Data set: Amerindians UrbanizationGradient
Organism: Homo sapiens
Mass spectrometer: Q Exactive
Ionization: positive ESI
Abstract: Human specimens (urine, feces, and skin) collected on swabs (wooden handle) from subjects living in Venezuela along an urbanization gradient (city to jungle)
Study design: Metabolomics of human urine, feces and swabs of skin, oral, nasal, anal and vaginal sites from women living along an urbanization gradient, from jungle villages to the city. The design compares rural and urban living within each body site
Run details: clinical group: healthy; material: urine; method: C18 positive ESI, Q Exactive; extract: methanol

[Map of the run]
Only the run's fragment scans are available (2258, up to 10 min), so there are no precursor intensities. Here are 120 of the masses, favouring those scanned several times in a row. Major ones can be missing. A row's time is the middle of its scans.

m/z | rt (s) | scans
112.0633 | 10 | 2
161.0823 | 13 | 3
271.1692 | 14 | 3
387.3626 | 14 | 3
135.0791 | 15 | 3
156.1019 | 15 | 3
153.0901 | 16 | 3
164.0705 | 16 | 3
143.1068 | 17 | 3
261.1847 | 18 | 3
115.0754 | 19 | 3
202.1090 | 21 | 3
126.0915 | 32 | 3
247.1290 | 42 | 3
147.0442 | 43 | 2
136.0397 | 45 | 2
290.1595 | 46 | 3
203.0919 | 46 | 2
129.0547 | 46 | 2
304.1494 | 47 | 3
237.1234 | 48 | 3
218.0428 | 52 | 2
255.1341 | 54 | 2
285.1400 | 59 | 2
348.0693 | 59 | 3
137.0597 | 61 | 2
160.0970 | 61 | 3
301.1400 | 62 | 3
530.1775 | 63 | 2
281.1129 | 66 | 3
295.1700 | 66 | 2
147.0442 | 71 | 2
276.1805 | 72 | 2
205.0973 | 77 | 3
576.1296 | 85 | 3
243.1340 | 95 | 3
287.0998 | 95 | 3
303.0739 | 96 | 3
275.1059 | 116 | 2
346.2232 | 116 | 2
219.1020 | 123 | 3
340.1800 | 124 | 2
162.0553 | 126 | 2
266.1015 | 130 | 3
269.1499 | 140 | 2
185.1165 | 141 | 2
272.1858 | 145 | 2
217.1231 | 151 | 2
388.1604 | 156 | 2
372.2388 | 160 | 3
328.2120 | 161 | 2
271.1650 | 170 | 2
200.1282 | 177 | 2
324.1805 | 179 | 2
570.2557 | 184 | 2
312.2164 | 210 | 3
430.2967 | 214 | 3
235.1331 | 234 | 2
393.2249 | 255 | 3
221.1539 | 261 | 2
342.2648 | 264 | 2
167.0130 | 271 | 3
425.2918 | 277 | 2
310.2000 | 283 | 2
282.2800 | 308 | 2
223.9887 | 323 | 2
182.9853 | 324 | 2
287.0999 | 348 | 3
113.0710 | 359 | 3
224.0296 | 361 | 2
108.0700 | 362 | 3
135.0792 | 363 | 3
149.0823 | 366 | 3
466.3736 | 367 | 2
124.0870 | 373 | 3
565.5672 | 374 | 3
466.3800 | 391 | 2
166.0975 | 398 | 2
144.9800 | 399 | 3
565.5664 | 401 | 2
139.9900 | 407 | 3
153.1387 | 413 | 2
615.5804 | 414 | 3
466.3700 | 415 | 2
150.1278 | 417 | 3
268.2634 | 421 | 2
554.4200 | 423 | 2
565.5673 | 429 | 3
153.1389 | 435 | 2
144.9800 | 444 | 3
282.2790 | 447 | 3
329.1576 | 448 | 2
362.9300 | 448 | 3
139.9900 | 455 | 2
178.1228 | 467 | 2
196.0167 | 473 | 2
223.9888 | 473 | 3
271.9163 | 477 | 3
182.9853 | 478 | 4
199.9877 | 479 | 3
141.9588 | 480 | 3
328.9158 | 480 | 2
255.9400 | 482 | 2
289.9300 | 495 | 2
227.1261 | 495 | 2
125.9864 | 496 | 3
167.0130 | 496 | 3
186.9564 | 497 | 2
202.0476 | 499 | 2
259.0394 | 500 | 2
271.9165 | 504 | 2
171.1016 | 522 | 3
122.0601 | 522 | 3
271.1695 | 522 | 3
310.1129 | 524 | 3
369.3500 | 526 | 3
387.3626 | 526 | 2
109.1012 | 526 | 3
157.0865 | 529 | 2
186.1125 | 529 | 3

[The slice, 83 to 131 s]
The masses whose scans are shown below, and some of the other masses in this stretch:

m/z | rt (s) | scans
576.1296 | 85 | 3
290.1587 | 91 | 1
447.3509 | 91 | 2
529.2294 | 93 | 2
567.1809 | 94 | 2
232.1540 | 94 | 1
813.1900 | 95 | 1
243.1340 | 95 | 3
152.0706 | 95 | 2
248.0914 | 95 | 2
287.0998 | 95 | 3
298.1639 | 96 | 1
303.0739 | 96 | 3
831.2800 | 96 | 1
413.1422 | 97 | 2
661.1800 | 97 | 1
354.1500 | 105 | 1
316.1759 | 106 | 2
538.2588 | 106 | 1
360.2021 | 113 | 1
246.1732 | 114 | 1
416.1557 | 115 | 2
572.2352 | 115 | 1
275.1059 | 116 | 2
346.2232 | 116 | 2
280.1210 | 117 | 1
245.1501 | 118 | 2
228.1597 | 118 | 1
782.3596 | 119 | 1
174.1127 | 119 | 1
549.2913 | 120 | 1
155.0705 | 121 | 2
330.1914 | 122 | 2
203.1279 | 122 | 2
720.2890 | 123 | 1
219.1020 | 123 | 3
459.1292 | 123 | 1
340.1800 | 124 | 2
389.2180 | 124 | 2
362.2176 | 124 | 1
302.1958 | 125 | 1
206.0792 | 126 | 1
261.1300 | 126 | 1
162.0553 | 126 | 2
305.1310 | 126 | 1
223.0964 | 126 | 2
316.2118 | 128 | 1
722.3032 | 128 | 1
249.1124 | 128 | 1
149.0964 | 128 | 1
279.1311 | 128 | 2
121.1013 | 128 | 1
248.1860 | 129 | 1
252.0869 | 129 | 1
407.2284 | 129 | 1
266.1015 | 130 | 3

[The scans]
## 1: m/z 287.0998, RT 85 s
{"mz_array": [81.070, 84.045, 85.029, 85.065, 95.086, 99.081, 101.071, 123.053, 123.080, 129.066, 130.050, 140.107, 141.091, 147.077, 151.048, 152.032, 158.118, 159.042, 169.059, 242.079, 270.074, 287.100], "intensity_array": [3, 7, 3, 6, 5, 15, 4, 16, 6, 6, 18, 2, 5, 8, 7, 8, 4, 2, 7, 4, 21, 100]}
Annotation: [M+Na]+ of C13H16N2O4; best candidate, uncertain: Phenylacetylglutamine, NC(=O)CCC(NC(=O)Cc1ccccc1)C(=O)O. Class: Carboxylic acids and derivatives.
Possible structures for C13H16N2O4 [M+Na]+ (probability):
Phenylacetylglutamine, NC(=O)CCC(NC(=O)Cc1ccccc1)C(=O)O: 0.65
other: 0.35
Fragment ions:
81.070 C6H9+
84.045 C4H6NO+
85.029 C4H5O2+
85.065 C5H9O+
95.086 C7H11+
99.081 C6H11O+
101.071 C4H9N2O+
123.053 C4H8N2NaO+
123.080 C8H11O+
129.066 C5H9N2O2+
130.050 C5H8NO3+
140.107 C8H14NO+
141.091 C8H13O2+
147.077 C5H11N2O3+
151.048 C5H8N2NaO2+
152.032 C5H7NNaO3+
159.042 C8H8NaO2+
169.059 C5H10N2NaO3+
242.079 C12H13NNaO3+ (loss of CH3NO)
270.074 C13H13NNaO4+ (loss of NH3)
287.100 C13H16N2NaO4+ precursor

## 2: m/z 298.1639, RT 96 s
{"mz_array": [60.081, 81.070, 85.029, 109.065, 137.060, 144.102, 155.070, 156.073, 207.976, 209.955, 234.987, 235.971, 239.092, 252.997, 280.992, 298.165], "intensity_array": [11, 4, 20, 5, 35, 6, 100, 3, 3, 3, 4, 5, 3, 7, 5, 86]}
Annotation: Ion formula C15H24NO5+; adduct and structure open.
Fragment ions:
60.081 C3H10N+
85.029 C4H5O2+
109.065 C7H9O+
137.060 C8H9O2+
144.102 C7H14NO2+
155.070 C8H11O3+
298.165 C15H24NO5+ precursor

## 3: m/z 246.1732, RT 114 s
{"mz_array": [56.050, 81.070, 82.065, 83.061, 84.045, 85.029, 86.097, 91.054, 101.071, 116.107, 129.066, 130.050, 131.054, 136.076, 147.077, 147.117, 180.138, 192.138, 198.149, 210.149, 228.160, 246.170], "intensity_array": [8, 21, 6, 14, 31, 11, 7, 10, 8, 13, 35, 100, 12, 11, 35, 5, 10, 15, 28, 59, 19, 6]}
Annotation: Small ions: 86.097 C5H12N+, 83.061 C4H7N2+, 82.065 C5H8N+, 81.070 C6H9+, 56.050 C3H6N+. Formula: undetermined. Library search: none.

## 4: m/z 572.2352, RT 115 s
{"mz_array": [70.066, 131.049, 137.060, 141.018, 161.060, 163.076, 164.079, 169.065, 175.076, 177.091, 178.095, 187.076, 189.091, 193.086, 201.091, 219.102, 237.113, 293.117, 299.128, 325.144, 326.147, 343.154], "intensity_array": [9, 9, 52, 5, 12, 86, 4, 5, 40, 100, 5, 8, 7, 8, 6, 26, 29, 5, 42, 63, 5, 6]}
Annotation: Ion C26H38NO13+, likely [M+NH4]+ of C26H34O13; structure open.
Fragment ions:
131.049 C9H7O+
137.060 C8H9O2+
141.018 C6H5O4+
161.060 C10H9O2+
163.076 C10H11O2+
169.065 C12H9O+
175.076 C11H11O2+
177.091 C11H13O2+
187.076 C12H11O2+
189.091 C12H13O2+
193.086 C11H13O3+
201.091 C13H13O2+
219.102 C13H15O3+
237.113 C13H17O4+
293.117 C19H17O3+
299.128 C18H19O4+
343.154 C20H23O5+

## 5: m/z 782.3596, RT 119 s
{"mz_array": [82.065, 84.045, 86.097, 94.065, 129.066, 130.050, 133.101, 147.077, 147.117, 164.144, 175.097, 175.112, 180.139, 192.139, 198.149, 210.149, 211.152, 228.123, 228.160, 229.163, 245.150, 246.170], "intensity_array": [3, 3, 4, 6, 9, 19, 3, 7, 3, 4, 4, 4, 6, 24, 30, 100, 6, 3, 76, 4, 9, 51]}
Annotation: Small ions: 147.077 C5H11N2O3+, 130.050 C5H8NO3+, 129.066 C5H9N2O2+, 94.065 C6H8N+. Formula: undetermined. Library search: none.

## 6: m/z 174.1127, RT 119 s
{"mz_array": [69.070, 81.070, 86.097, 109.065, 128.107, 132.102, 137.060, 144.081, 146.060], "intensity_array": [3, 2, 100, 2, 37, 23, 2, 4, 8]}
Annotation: [M+H]+, C8H15NO3, CC(=O)NC(CC(C)C)C(=O)O, N-acetyl-l-leucine [level 2] The spectrum does not separate it from N-Acetyl-D-allo-isoleucine (CCC(C)C(N=C(C)O)C(=O)O). Compound class: Carboxylic acids and derivatives.
Fragment ions:
86.097 C5H12N+ (loss of C3H4O3)
128.107 C7H14NO+ (loss of CH2O2)
132.102 C6H14NO2+ (loss of C2H2O)

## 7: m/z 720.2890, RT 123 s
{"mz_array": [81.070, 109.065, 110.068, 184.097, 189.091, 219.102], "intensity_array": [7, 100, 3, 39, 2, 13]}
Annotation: The ion is best explained as C32H50NO15S+.
Fragment ions:
81.070 C6H9+
109.065 C7H9O+
184.097 C9H14NO3+
219.102 C13H15O3+

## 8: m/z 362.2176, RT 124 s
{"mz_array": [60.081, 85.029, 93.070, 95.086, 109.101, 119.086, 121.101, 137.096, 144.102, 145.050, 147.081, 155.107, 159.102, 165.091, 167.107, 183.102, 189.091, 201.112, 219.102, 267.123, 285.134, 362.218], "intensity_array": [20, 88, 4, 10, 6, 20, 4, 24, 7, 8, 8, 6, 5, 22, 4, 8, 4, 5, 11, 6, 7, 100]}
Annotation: A weak lead: CAR 10:1;O3, C17H31NO7, [M+H]+.
Fragment ions:
60.081 C3H10N+
85.029 C4H5O2+
93.070 C7H9+
95.086 C7H11+
109.101 C8H13+
119.086 C9H11+
121.101 C9H13+
137.096 C9H13O+
144.102 C7H14NO2+
145.050 C6H9O4+
147.081 C10H11O+
155.107 C9H15O2+
159.102 C8H15O3+
165.091 C10H13O2+
167.107 C10H15O2+
183.102 C10H15O3+
189.091 C12H13O2+
201.112 C10H17O4+
267.123 C14H19O5+
285.134 C14H21O6+
362.218 C17H32NO7+ precursor

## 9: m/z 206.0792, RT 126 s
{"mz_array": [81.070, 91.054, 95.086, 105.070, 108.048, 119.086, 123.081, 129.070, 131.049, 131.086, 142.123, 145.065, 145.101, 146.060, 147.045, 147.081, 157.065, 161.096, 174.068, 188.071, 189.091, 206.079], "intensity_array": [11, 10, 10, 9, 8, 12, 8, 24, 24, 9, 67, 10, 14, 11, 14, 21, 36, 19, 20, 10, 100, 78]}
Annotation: Ion formula C9H13NNaO3+; adduct and structure open. Another ion of the same compound would help confirm this. Much of the strong signal is not assigned to this ion.

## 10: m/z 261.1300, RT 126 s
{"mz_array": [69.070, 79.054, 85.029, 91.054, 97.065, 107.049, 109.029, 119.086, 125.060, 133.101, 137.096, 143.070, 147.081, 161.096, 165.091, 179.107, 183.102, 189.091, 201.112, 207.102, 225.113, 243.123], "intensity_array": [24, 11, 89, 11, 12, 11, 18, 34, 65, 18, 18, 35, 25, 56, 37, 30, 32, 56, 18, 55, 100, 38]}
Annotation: Small ions: 133.101 C10H13+, 119.086 C9H11+, 91.054 C7H7+, 79.054 C6H7+, 69.070 C5H9+. Formula: undetermined. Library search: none.

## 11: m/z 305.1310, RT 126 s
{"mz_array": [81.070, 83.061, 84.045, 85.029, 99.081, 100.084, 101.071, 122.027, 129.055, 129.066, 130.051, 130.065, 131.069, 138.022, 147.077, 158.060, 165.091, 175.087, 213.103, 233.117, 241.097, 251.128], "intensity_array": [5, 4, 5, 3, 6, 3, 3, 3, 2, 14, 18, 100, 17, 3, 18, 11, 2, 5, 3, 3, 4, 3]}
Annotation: Small ions: 147.077 C5H11N2O3+, 130.065 C9H8N+, 129.066 C5H9N2O2+, 81.070 C6H9+. Formula: undetermined. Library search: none.

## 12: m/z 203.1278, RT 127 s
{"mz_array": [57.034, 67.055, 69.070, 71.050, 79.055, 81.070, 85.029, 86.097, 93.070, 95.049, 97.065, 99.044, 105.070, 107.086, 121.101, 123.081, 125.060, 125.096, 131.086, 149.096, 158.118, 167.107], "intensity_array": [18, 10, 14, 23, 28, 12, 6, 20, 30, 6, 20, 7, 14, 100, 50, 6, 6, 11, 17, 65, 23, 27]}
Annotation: Precursor loses 2 H2O to 167.107, 3 H2O to 149.096. Small ions: 86.097 C5H12N+, 85.029 C4H5O2+, 81.070 C6H9+, 71.050 C4H7O+, 69.070 C5H9+, 67.055 C5H7+, 57.034 C3H5O+. Formula: undetermined. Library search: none.

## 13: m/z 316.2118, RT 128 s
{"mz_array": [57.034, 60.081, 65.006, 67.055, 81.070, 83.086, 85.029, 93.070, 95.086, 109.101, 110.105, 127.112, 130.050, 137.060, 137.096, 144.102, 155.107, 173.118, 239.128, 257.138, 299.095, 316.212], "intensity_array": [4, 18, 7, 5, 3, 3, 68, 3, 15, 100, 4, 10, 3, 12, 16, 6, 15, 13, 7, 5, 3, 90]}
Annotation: acylcarnitine; CAR 9:1;O; C16H29NO5; [M+H]+.
Fragment ions:
60.081 C3H10N+
67.055 C5H7+
85.029 C4H5O2+
95.086 C7H11+
109.101 C8H13+
127.112 C8H15O+
137.060 C8H9O2+
137.096 C9H13O+
144.102 C7H14NO2+
155.107 C9H15O2+
173.118 C9H17O3+
239.128 C13H19O4+
257.138 C13H21O5+ (loss of C3H9N)
316.212 C16H30NO5+ precursor

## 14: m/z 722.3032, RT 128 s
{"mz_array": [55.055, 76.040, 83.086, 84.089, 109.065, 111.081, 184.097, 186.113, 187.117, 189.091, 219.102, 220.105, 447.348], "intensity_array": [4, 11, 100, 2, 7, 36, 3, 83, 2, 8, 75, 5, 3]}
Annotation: Small ions: 83.086 C6H11+, 76.040 C2H6NO2+. Ranked ion formulas (unconfirmed): C35H48NO15+ 0.33. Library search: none.

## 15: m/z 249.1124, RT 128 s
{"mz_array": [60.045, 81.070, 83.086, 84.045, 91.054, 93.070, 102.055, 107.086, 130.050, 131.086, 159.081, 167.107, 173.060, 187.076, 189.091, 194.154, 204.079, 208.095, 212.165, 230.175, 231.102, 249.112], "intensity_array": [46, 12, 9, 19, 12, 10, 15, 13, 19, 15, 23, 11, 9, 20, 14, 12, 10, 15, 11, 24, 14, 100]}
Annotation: Precursor loses H2O to 231.102, C2H4O2 to 189.091. Small ions: 131.086 C10H11+, 107.086 C8H11+, 102.055 C4H8NO2+, 93.070 C7H9+, 91.054 C7H7+, 84.045 C4H6NO+, 83.086 C6H11+, 81.070 C6H9+, 60.045 C2H6NO+. Formula: undetermined. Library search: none.

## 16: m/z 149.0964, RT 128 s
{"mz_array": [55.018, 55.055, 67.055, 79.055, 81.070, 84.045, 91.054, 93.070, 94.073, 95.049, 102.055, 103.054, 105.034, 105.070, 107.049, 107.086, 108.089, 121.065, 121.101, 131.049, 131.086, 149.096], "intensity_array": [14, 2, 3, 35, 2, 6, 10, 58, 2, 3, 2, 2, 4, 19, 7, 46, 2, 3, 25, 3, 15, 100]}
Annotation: Ion formula C10H13O+; adduct and structure open.
Fragment ions:
55.018 C3H3O+ (loss of C7H10)
67.055 C5H7+ (loss of C5H6O)
79.055 C6H7+ (loss of C4H6O)
91.054 C7H7+ (loss of C3H6O)
93.070 C7H9+ (loss of C3H4O)
95.049 C6H7O+ (loss of C4H6)
105.034 C7H5O+ (loss of C3H8)
105.070 C8H9+ (loss of C2H4O)
107.049 C7H7O+ (loss of C3H6)
107.086 C8H11+ (loss of C2H2O)
121.065 C8H9O+ (loss of C2H4)
121.101 C9H13+ (loss of CO)
131.086 C10H11+ (loss of H2O)
149.096 C10H13O+ precursor

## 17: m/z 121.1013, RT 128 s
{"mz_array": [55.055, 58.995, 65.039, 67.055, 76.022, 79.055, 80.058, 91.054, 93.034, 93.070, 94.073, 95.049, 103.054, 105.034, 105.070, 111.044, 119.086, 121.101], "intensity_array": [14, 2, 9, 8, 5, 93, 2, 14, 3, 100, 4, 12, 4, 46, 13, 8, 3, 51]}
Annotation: Ion formula C9H13+; adduct and structure open.
Fragment ions:
55.055 C4H7+ (loss of C5H6)
65.039 C5H5+ (loss of C4H8)
67.055 C5H7+ (loss of C4H6)
79.055 C6H7+ (loss of C3H6)
91.054 C7H7+ (loss of C2H6)
93.070 C7H9+ (loss of C2H4)
105.070 C8H9+ (loss of CH4)
121.101 C9H13+ precursor

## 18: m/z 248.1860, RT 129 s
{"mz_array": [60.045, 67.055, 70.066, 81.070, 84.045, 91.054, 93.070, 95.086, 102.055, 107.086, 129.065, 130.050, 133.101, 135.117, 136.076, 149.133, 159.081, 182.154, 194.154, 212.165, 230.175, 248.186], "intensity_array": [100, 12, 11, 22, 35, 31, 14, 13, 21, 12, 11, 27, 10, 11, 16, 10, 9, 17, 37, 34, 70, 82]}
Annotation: A weak lead: SPB 12:1;O4, C12H25NO4, [M+H]+.
Fragment ions:
60.045 C2H6NO+
67.055 C5H7+
70.066 C4H8N+
81.070 C6H9+
84.045 C4H6NO+
91.054 C7H7+
93.070 C7H9+
95.086 C7H11+
102.055 C4H8NO2+
107.086 C8H11+
130.050 C5H8NO3+
133.101 C10H13+
135.117 C10H15+
136.076 C8H10NO+
149.133 C11H17+
182.154 C11H20NO+
194.154 C12H20NO+ (loss of 3 H2O)
212.165 C12H22NO2+ (loss of 2 H2O)
230.175 C12H24NO3+ (loss of H2O)
248.186 C12H26NO4+ precursor

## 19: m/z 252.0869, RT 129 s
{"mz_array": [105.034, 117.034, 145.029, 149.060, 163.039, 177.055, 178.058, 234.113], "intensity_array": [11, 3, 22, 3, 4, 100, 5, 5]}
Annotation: Ion formula C12H14NO5+; adduct and structure open.
Fragment ions:
105.034 C7H5O+
145.029 C9H5O2+
177.055 C10H9O3+ (loss of C2H5NO2)

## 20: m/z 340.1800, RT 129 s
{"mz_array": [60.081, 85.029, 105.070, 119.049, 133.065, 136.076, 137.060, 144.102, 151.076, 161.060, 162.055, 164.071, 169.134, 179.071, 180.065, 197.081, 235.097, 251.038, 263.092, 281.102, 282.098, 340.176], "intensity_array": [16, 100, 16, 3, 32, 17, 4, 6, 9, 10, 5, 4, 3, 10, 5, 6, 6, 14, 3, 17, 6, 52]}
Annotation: Small ions: 105.070 C8H9+, 85.029 C4H5O2+, 60.081 C3H10N+. Formula: undetermined. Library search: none.

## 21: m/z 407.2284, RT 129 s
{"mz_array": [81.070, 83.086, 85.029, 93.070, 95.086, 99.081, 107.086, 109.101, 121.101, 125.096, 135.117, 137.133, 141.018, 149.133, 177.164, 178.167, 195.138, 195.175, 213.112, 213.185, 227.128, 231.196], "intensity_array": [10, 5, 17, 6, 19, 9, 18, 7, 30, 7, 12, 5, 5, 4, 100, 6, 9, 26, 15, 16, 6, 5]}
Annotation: Ion C19H35O9+, likely [M+H]+ of C19H34O9; structure open.
Fragment ions:
81.070 C6H9+
83.086 C6H11+
85.029 C4H5O2+
93.070 C7H9+
95.086 C7H11+
99.081 C6H11O+
107.086 C8H11+
109.101 C8H13+
121.101 C9H13+
125.096 C8H13O+
135.117 C10H15+
137.133 C10H17+
141.018 C6H5O4+
149.133 C11H17+
177.164 C13H21+
195.138 C12H19O2+
195.175 C13H23O+
213.112 C11H17O4+
213.185 C13H25O2+
227.128 C12H19O4+
231.196 C13H27O3+

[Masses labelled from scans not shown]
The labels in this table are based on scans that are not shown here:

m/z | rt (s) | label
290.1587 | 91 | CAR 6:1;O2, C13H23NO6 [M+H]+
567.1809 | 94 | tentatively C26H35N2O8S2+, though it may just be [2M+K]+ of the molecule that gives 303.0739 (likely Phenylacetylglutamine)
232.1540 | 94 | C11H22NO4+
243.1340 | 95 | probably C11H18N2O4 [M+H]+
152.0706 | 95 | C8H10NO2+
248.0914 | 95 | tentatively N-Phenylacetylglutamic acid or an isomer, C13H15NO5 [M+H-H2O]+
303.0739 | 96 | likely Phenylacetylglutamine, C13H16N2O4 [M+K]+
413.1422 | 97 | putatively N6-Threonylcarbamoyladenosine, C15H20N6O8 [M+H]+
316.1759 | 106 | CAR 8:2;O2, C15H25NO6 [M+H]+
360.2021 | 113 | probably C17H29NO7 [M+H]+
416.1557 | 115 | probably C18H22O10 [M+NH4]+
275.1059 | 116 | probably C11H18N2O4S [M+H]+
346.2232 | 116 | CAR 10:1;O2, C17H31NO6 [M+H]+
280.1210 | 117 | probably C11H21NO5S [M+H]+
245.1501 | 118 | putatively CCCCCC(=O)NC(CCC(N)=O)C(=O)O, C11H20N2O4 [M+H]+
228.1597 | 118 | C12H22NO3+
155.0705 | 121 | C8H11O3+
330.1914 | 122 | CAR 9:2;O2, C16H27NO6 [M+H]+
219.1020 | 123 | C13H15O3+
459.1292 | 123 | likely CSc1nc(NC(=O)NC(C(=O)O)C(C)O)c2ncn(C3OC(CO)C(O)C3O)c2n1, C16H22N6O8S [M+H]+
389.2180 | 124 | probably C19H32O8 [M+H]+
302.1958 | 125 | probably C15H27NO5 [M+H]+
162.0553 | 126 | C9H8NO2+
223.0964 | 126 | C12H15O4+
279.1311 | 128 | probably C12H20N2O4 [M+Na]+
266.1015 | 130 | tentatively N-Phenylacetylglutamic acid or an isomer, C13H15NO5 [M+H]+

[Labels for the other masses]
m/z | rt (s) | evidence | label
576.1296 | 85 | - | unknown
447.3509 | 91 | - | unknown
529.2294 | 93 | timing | probably [2M+H]+ of the molecule that gives 303.0739 (likely Phenylacetylglutamine)
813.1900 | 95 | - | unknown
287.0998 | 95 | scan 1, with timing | probably [M+Na]+ of the molecule that gives 303.0739 (likely Phenylacetylglutamine)
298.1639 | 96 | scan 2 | C15H24NO5+
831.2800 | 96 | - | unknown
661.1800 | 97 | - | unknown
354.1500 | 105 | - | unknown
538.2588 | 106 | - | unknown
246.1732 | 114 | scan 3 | unknown
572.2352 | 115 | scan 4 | probably C26H34O13 [M+NH4]+
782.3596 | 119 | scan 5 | unknown
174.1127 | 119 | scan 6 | putatively N-acetyl-l-leucine or an isomer, C8H15NO3 [M+H]+
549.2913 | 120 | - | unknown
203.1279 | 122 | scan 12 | unknown
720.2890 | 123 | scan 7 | C32H50NO15S+
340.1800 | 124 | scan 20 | unknown
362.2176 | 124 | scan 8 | tentatively CAR 10:1;O3, C17H31NO7 [M+H]+
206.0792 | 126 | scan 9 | probably C9H13NNaO3+ (the spectrum may be mixed)
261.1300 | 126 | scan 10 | unknown
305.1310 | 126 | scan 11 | unknown
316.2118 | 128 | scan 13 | CAR 9:1;O, C16H29NO5 [M+H]+
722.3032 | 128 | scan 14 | unknown
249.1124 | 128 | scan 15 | unknown
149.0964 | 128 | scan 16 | C10H13O+
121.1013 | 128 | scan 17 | C9H13+
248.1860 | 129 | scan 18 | tentatively SPB 12:1;O4, C12H25NO4 [M+H]+
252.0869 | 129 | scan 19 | C12H14NO5+
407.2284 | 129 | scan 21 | probably C19H34O9 [M+H]+

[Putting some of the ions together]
- At 96 s, 3 masses probably come from one molecule, likely Phenylacetylglutamine (C13H16N2O4): 303.0739 [M+K]+, 287.0998 [M+Na]+ and 529.2294 [2M+H]+.